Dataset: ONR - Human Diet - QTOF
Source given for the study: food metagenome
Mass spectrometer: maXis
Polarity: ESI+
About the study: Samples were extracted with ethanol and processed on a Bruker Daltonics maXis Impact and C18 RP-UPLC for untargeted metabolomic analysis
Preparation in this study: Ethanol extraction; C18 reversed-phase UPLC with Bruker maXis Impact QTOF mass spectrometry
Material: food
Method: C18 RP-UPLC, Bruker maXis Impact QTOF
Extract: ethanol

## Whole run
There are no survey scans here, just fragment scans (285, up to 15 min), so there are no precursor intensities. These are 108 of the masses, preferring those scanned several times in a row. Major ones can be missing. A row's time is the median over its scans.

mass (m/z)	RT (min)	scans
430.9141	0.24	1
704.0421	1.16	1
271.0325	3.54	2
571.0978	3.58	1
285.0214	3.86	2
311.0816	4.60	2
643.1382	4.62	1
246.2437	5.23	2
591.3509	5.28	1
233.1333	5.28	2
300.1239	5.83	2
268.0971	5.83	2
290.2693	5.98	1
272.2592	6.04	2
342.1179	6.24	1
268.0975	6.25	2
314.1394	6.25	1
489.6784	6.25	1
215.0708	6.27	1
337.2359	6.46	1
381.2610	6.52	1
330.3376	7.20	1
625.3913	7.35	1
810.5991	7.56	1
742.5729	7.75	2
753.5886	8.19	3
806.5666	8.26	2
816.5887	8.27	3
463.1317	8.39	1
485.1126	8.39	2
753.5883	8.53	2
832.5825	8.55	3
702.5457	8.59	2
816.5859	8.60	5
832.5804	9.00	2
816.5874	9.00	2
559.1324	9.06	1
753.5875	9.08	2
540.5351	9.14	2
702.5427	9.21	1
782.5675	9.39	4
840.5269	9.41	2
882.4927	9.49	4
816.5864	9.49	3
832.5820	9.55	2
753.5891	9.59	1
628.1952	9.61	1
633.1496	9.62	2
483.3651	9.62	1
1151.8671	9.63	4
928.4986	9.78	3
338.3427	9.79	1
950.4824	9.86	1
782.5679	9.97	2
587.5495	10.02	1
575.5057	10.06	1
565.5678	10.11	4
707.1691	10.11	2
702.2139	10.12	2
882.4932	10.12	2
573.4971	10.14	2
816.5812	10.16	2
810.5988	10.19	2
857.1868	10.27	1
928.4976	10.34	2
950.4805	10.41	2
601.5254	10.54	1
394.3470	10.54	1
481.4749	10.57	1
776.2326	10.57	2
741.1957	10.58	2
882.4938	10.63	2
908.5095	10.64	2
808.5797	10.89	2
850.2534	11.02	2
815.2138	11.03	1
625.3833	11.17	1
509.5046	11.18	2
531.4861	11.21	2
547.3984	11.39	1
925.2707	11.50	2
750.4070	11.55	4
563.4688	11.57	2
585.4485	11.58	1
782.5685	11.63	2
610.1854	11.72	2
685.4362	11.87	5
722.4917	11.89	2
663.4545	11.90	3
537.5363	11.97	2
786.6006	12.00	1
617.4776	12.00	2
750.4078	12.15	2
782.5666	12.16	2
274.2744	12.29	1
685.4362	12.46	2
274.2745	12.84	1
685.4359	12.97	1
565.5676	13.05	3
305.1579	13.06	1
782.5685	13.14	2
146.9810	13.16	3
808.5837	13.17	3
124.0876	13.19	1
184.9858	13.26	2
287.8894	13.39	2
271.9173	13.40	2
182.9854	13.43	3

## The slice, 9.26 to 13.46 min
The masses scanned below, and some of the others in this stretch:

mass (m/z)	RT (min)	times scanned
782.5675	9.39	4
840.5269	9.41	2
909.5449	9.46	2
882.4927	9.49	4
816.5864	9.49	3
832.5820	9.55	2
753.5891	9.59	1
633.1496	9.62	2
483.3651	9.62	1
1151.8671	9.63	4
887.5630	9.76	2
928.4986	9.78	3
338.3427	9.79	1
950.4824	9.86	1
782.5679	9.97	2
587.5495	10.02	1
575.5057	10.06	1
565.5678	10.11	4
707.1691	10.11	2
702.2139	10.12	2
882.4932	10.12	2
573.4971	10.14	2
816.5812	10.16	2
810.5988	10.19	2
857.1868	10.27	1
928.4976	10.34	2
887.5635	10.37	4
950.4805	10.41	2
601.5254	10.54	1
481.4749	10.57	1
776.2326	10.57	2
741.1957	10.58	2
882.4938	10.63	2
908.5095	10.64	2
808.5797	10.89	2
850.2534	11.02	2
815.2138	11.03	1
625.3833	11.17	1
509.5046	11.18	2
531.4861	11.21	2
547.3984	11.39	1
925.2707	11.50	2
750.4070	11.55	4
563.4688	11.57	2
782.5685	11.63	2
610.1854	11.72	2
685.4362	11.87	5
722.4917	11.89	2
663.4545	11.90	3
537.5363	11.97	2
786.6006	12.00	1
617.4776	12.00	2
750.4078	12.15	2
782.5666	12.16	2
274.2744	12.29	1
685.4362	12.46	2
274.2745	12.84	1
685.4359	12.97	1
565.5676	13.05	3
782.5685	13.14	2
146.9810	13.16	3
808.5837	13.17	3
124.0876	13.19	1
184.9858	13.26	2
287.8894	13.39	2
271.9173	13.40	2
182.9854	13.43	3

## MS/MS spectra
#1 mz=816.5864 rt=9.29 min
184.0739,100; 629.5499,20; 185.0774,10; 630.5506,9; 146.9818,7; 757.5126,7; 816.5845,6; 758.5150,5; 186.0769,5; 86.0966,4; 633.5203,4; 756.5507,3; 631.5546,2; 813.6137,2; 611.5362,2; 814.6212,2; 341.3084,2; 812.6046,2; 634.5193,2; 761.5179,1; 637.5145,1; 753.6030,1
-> Fragment formulas: 757.5126 C43H75NaO7P+, 146.9818 C2H5NaO4P+, 86.0966 C5H12N+. Ion formula probably C46H84NNaO7P+. Class: Glycerophospholipids.

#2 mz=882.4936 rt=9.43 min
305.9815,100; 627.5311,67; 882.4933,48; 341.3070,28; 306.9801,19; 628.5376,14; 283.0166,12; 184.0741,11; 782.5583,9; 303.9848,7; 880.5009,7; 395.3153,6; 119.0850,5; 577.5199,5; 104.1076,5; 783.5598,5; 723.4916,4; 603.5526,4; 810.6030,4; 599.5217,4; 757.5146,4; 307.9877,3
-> No confident formula. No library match.

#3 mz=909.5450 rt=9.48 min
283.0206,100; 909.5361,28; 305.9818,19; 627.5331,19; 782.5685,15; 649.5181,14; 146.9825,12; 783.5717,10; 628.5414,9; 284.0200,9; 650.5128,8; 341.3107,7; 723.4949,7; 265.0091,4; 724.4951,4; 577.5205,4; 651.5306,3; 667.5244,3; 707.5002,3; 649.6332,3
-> Fragments: 783.5717 C46H80NaO8+, 265.0091 C6H11NaO8P+, 146.9825 C2H5NaO4P+. Likely formula C47H83O13P ([M+Na]+, ion C47H83NaO13P+). Class: Glycerophospholipids.

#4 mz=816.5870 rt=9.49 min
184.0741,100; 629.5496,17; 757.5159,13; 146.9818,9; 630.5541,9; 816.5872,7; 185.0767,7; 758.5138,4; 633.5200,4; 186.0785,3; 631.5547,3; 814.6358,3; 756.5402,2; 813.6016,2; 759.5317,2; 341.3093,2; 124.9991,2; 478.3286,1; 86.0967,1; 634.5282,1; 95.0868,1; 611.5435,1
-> Fragments: 757.5159 C43H75NaO7P+, 146.9818 C2H5NaO4P+. Ion formula probably C46H84NNaO7P+. Class: Glycerophospholipids.

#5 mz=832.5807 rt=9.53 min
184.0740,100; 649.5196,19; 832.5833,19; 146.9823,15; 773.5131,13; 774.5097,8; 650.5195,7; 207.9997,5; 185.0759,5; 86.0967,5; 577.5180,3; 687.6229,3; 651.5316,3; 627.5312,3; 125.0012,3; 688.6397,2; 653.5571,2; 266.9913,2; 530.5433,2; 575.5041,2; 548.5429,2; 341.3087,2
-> Fragments: 146.9823 C2H5NaO4P+, 86.0967 C5H12N+. Ion formula probably C46H84NNaO8P+. Class: Glycerophospholipids.

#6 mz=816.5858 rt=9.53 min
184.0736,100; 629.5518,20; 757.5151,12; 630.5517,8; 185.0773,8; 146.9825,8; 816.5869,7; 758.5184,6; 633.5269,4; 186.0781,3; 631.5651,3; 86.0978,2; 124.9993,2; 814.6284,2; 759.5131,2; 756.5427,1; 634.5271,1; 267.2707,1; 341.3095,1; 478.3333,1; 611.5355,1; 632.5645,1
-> Fragments: 757.5151 C43H75NaO7P+, 629.5518 C41H73O4+, 146.9825 C2H5NaO4P+. Ion formula probably C46H84NNaO7P+. Class: Glycerophospholipids.

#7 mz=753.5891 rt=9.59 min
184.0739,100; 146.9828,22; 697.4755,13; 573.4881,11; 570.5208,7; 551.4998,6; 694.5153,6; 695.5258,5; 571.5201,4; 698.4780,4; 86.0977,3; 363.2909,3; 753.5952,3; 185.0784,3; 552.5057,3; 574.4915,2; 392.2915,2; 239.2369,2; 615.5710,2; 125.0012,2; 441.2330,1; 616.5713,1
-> Assigned ions: 694.5153 C38H74NNaO6P+, 570.5208 C36H69NNaO2+, 146.9828 C2H5NaO4P+. Ion formula probably C41H83N2NaO6P+.

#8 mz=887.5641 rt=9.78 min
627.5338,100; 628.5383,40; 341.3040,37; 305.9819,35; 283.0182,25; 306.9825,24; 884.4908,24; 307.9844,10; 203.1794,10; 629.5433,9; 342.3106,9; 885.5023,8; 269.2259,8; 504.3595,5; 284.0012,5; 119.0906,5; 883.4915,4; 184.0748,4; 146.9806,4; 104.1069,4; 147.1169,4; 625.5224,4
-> Likely formula C45H85O13P ([M+Na]+, ion C45H85NaO13P+). Class: Glycerophospholipids. A better scan would help confirm this.

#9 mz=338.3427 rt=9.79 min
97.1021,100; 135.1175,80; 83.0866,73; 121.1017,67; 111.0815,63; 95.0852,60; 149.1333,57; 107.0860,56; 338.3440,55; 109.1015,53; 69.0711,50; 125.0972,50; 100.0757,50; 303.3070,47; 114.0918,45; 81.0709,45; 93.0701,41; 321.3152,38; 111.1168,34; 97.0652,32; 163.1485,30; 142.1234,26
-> Losses from the precursor: NH3 to 321.3152. No confident formula. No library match.

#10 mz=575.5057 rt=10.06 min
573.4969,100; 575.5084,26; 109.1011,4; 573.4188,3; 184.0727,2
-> Ion formula C37H67O4+; adduct and structure open. A better scan would help confirm this. Much of the strong signal is not assigned to this ion.

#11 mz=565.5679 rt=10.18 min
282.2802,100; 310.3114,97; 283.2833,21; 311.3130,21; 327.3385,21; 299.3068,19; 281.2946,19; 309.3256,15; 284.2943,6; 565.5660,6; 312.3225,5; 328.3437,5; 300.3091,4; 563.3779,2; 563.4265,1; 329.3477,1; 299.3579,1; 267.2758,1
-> Fragments: 327.3385 C20H43N2O+, 310.3114 C20H40NO+, 299.3068 C18H39N2O+, 282.2802 C18H36NO+. Tentatively N-[2-(hexadecanoylamino)ethyl]octadecanamide, CCCCCCCCCCCCCCCCCC(=O)NCCNC(=O)CCCCCCCCCCCCCCC or a related isomer (C36H72N2O2, [M+H]+). Class: Fatty Acyls.
Chance of each structure for C36H72N2O2 [M+H]+: N-[2-(hexadecanoylamino)ethyl]octadecanamide, CCCCCCCCCCCCCCCCCC(=O)NCCNC(=O)CCCCCCCCCCCCCCC (0.49) | none of these (0.51)

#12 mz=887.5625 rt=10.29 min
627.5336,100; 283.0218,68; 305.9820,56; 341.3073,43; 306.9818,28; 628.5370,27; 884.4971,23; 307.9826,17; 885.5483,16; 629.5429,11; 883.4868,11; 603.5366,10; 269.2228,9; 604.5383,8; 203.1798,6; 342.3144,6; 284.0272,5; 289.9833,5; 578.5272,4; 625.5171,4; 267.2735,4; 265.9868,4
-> Assigned product ions: 627.5336 C41H71O4+, 283.0218 C8H12O9P+. Ion formula probably C47H84O13P+.

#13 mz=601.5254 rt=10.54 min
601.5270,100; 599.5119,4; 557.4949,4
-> Likely inorganic or metal-containing ion. A better scan would help confirm this.

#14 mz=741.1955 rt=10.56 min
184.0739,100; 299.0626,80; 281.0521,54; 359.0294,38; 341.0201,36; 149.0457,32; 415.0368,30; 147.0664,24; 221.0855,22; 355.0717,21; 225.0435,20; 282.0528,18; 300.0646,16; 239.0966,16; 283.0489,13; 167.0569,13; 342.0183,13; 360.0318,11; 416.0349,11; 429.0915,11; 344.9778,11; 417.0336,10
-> No confident formula. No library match.

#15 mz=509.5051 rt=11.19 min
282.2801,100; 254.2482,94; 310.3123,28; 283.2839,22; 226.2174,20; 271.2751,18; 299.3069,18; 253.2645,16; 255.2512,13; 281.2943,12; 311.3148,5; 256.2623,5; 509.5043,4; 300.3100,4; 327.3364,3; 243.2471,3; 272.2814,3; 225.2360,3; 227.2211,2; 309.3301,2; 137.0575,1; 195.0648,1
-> Peaks explained: 282.2801 C18H36NO+, 254.2482 C16H32NO+, 226.2174 C14H28NO+. Tentatively N-[2-(tetradecanoylamino)ethyl]hexadecanamide, CCCCCCCCCCCCCCCC(=O)NCCNC(=O)CCCCCCCCCCCCC or a related isomer (C32H64N2O2, [M+H]+). Class: Fatty Acyls.

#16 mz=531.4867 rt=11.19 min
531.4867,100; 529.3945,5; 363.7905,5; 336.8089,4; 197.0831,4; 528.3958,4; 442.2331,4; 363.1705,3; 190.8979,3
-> Appears at about the same time as scan 15, and the two masses fit one molecule, C32H64N2O2, as [M+H]+ there and [M+Na]+ here. The ion is then C32H64N2NaO2+.

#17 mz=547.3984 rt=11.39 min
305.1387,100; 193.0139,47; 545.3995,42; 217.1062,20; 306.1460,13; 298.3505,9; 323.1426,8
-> Likely formula C33H54O6 ([M+H]+, ion C33H55O6+). Class: Benzene and substituted derivatives.
Chance of each structure for C33H54O6 [M+H]+: Tris(2-ethylhexyl)trimellitate, CCCCC(CC)COC(=O)c1ccc(C(=O)OCC(CC)CCCC)c(C(=O)OCC(CC)CCCC)c1 (0.27) | trioctyl benzene-1,2,4-tricarboxylate, CCCCCCCCOC(=O)c1ccc(C(=O)OCCCCCCCC)c(C(=O)OCCCCCCCC)c1 (0.19) | tris(6-methylheptyl) benzene-1,2,4-tricarboxylate, CC(C)CCCCCOC(=O)c1ccc(C(=O)OCCCCCC(C)C)c(C(=O)OCCCCCC(C)C)c1 (0.05) | trioctan-2-yl benzene-1,2,4-tricarboxylate, CCCCCCC(C)OC(=O)c1ccc(C(=O)OC(C)CCCCCC)c(C(=O)OC(C)CCCCCC)c1 (0.04) | none of these (0.45)

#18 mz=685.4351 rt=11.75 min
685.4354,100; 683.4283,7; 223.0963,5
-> Ion formula C42H63NaO4P+; adduct and structure open. This ion alone may not settle the call.

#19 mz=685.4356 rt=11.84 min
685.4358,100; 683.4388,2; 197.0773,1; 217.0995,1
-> Ion formula C42H63NaO4P+; adduct and structure open. This ion alone may not settle the call.

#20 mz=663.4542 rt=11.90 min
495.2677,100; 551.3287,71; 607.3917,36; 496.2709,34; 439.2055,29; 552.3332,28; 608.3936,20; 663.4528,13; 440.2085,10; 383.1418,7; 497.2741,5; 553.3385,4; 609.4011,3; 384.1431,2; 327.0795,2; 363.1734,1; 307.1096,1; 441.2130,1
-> The precursor loses C4H8 (butene) to 607.3917. [M+H]+ of Tris(2,4-di-tert-butylphenyl)phosphate (C42H63O4P); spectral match. CC(C)(C)c1ccc(OP(=O)(Oc2ccc(C(C)(C)C)cc2C(C)(C)C)Oc2ccc(C(C)(C)C)cc2C(C)(C)C)c(C(C)(C)C)c1. Class: Organic phosphoric acids and derivatives.

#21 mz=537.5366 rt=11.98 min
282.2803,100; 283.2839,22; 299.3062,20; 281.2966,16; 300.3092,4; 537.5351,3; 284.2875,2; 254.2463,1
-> Assigned product ions: 299.3062 C18H39N2O+, 282.2803 C18H36NO+. Tentatively N-[2-(hexadecanoylamino)ethyl]hexadecanamide, CCCCCCCCCCCCCCCC(=O)NCCNC(=O)CCCCCCCCCCCCCCC or a related isomer (C34H68N2O2, [M+H]+). Class: Fatty Acyls.

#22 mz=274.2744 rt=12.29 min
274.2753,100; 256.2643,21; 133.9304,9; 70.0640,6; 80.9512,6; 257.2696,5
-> Losses from the precursor: H2O to 256.2643. Likely formula C16H35NO2 ([M+H]+, ion C16H36NO2+).

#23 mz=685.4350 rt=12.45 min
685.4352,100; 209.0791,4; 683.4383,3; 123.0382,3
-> Likely siloxane background ion. A better scan would help confirm this.

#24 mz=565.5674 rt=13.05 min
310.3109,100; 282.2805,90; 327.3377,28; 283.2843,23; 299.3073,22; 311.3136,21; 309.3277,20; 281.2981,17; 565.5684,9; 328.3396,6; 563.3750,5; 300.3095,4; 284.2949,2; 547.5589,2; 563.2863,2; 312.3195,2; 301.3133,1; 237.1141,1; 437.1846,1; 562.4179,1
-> Assigned product ions: 327.3377 C20H43N2O+, 310.3109 C20H40NO+, 309.3277 C20H41N2+, 282.2805 C18H36NO+. Tentatively N-[2-(hexadecanoylamino)ethyl]octadecanamide, CCCCCCCCCCCCCCCCCC(=O)NCCNC(=O)CCCCCCCCCCCCCCC or a related isomer (C36H72N2O2, [M+H]+). Class: Fatty Acyls.
Chance of each structure for C36H72N2O2 [M+H]+: N-[2-(hexadecanoylamino)ethyl]octadecanamide, CCCCCCCCCCCCCCCCCC(=O)NCCNC(=O)CCCCCCCCCCCCCCC (0.43) | none of these (0.57)

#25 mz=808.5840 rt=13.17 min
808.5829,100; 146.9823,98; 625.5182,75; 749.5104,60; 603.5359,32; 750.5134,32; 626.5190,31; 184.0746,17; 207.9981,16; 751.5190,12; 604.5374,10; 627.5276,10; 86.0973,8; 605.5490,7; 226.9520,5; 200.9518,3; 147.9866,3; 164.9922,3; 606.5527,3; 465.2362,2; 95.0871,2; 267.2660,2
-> Losses from the precursor: C3H9N to 749.5104. Peaks explained: 749.5104 C41H75NaO8P+, 603.5359 C39H71O4+, 146.9823 C2H5NaO4P+. Ion formula C44H84NNaO8P+; adduct and structure open. Class: Glycerophospholipids.

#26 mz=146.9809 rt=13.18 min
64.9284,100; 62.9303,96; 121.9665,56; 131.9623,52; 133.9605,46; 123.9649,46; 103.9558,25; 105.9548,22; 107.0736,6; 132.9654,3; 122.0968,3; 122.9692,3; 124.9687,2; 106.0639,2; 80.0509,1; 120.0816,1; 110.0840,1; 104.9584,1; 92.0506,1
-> Likely inorganic or metal-containing ion.

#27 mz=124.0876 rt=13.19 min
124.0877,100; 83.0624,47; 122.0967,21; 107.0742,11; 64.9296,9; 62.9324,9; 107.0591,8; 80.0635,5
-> Ion formula probably C6H10N3+. A better scan would help confirm this.

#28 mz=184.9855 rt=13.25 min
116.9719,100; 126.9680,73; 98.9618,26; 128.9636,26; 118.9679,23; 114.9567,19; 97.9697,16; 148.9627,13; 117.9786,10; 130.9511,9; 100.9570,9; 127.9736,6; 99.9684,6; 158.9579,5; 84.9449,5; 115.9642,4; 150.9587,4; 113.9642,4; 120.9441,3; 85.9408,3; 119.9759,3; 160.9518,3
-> Likely inorganic or metal-containing ion.

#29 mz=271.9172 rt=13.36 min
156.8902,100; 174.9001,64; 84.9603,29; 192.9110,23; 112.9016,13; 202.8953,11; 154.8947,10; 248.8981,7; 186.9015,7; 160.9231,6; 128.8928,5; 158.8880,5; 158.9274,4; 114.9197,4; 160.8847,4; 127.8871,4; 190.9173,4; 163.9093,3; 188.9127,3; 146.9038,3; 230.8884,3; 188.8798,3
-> Likely inorganic or metal-containing ion.

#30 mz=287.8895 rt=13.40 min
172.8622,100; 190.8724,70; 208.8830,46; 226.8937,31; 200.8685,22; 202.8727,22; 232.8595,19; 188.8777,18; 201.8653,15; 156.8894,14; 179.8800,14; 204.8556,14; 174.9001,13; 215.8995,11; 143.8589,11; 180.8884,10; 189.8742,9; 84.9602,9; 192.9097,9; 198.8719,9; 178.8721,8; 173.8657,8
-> Likely inorganic or metal-containing ion.

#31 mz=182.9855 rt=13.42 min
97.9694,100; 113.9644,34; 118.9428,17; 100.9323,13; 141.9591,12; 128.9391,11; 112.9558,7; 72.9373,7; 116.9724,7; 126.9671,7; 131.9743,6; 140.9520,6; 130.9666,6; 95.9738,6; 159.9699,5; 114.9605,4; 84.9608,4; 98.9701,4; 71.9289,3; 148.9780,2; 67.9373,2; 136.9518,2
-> Likely inorganic or metal-containing ion.

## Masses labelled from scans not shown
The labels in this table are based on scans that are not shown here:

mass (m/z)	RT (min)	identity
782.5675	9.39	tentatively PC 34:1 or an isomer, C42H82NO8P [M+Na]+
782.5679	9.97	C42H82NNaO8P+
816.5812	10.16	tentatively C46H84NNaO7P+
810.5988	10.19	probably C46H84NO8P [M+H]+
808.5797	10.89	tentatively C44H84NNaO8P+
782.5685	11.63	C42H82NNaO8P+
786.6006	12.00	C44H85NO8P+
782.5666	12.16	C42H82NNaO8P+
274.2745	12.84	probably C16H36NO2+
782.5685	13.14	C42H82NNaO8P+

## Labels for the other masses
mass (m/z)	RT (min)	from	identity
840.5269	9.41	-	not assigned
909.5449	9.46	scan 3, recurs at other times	probably C47H83O13P [M+Na]+ (perhaps background, or a peak's tail)
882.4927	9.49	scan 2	not assigned
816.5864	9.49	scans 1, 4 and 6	tentatively C46H84NNaO7P+
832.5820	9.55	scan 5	tentatively C46H84NNaO8P+
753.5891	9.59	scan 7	tentatively C41H83N2NaO6P+
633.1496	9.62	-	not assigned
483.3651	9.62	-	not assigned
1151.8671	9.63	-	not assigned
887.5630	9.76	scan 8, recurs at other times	probably C45H85O13P [M+Na]+ (perhaps background, or a peak's tail)
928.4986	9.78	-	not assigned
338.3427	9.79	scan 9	not assigned
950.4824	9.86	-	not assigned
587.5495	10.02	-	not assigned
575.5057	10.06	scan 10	probably C37H67O4+ (the spectrum may be mixed)
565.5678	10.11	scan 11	tentatively N-[2-(hexadecanoylamino)ethyl]octadecanamide or an isomer, C36H72N2O2 [M+H]+, usually a lab contaminant
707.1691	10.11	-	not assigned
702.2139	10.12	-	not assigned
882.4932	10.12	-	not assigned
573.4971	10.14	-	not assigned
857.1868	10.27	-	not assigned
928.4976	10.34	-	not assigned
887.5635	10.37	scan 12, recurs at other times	tentatively C47H84O13P+ (perhaps background, or a peak's tail)
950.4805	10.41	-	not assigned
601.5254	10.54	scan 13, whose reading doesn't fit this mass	not assigned
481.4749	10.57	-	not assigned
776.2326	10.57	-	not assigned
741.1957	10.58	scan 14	not assigned
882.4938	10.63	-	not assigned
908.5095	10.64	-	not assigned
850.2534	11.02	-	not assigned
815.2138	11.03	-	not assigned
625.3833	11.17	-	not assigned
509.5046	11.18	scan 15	tentatively N-[2-(tetradecanoylamino)ethyl]hexadecanamide or an isomer, C32H64N2O2 [M+H]+, usually a lab contaminant
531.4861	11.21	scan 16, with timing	probably [M+Na]+ of the molecule that gives 509.5046 (C32H64N2O2), usually a lab contaminant
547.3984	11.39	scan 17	probably C33H54O6 [M+H]+
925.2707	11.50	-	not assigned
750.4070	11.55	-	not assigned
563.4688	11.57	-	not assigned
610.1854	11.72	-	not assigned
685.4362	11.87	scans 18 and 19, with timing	probably [M+Na]+ of the molecule that gives 663.4545 (putatively Tris(2,4-di-tert-butylphenyl)phosphate), usually a lab contaminant
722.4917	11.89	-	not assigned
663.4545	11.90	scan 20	putatively Tris(2,4-di-tert-butylphenyl)phosphate, C42H63O4P [M+H]+, usually a lab contaminant
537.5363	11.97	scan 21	tentatively N-[2-(hexadecanoylamino)ethyl]hexadecanamide or an isomer, C34H68N2O2 [M+H]+, usually a lab contaminant
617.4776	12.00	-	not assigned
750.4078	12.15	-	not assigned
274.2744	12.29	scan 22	probably C16H35NO2 [M+H]+
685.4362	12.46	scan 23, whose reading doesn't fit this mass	not assigned
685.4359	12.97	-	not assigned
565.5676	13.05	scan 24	tentatively N-[2-(hexadecanoylamino)ethyl]octadecanamide or an isomer, C36H72N2O2 [M+H]+, usually a lab contaminant
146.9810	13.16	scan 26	probably an inorganic or metal-containing ion
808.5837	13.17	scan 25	C44H84NNaO8P+
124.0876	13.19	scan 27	tentatively C6H10N3+
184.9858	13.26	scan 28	probably an inorganic or metal-containing ion
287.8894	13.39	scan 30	probably an inorganic or metal-containing ion
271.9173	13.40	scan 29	probably an inorganic or metal-containing ion
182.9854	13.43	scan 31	probably an inorganic or metal-containing ion

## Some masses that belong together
- At 11.18 min, 2 masses probably come from one molecule, tentatively N-[2-(tetradecanoylamino)ethyl]hexadecanamide or an isomer (C32H64N2O2), usually a lab contaminant: 509.5046 [M+H]+ and 531.4861 [M+Na]+.
- At 11.90 min, 2 masses probably come from one molecule, putatively Tris(2,4-di-tert-butylphenyl)phosphate (C42H63O4P), usually a lab contaminant: 663.4545 [M+H]+ and 685.4362 [M+Na]+.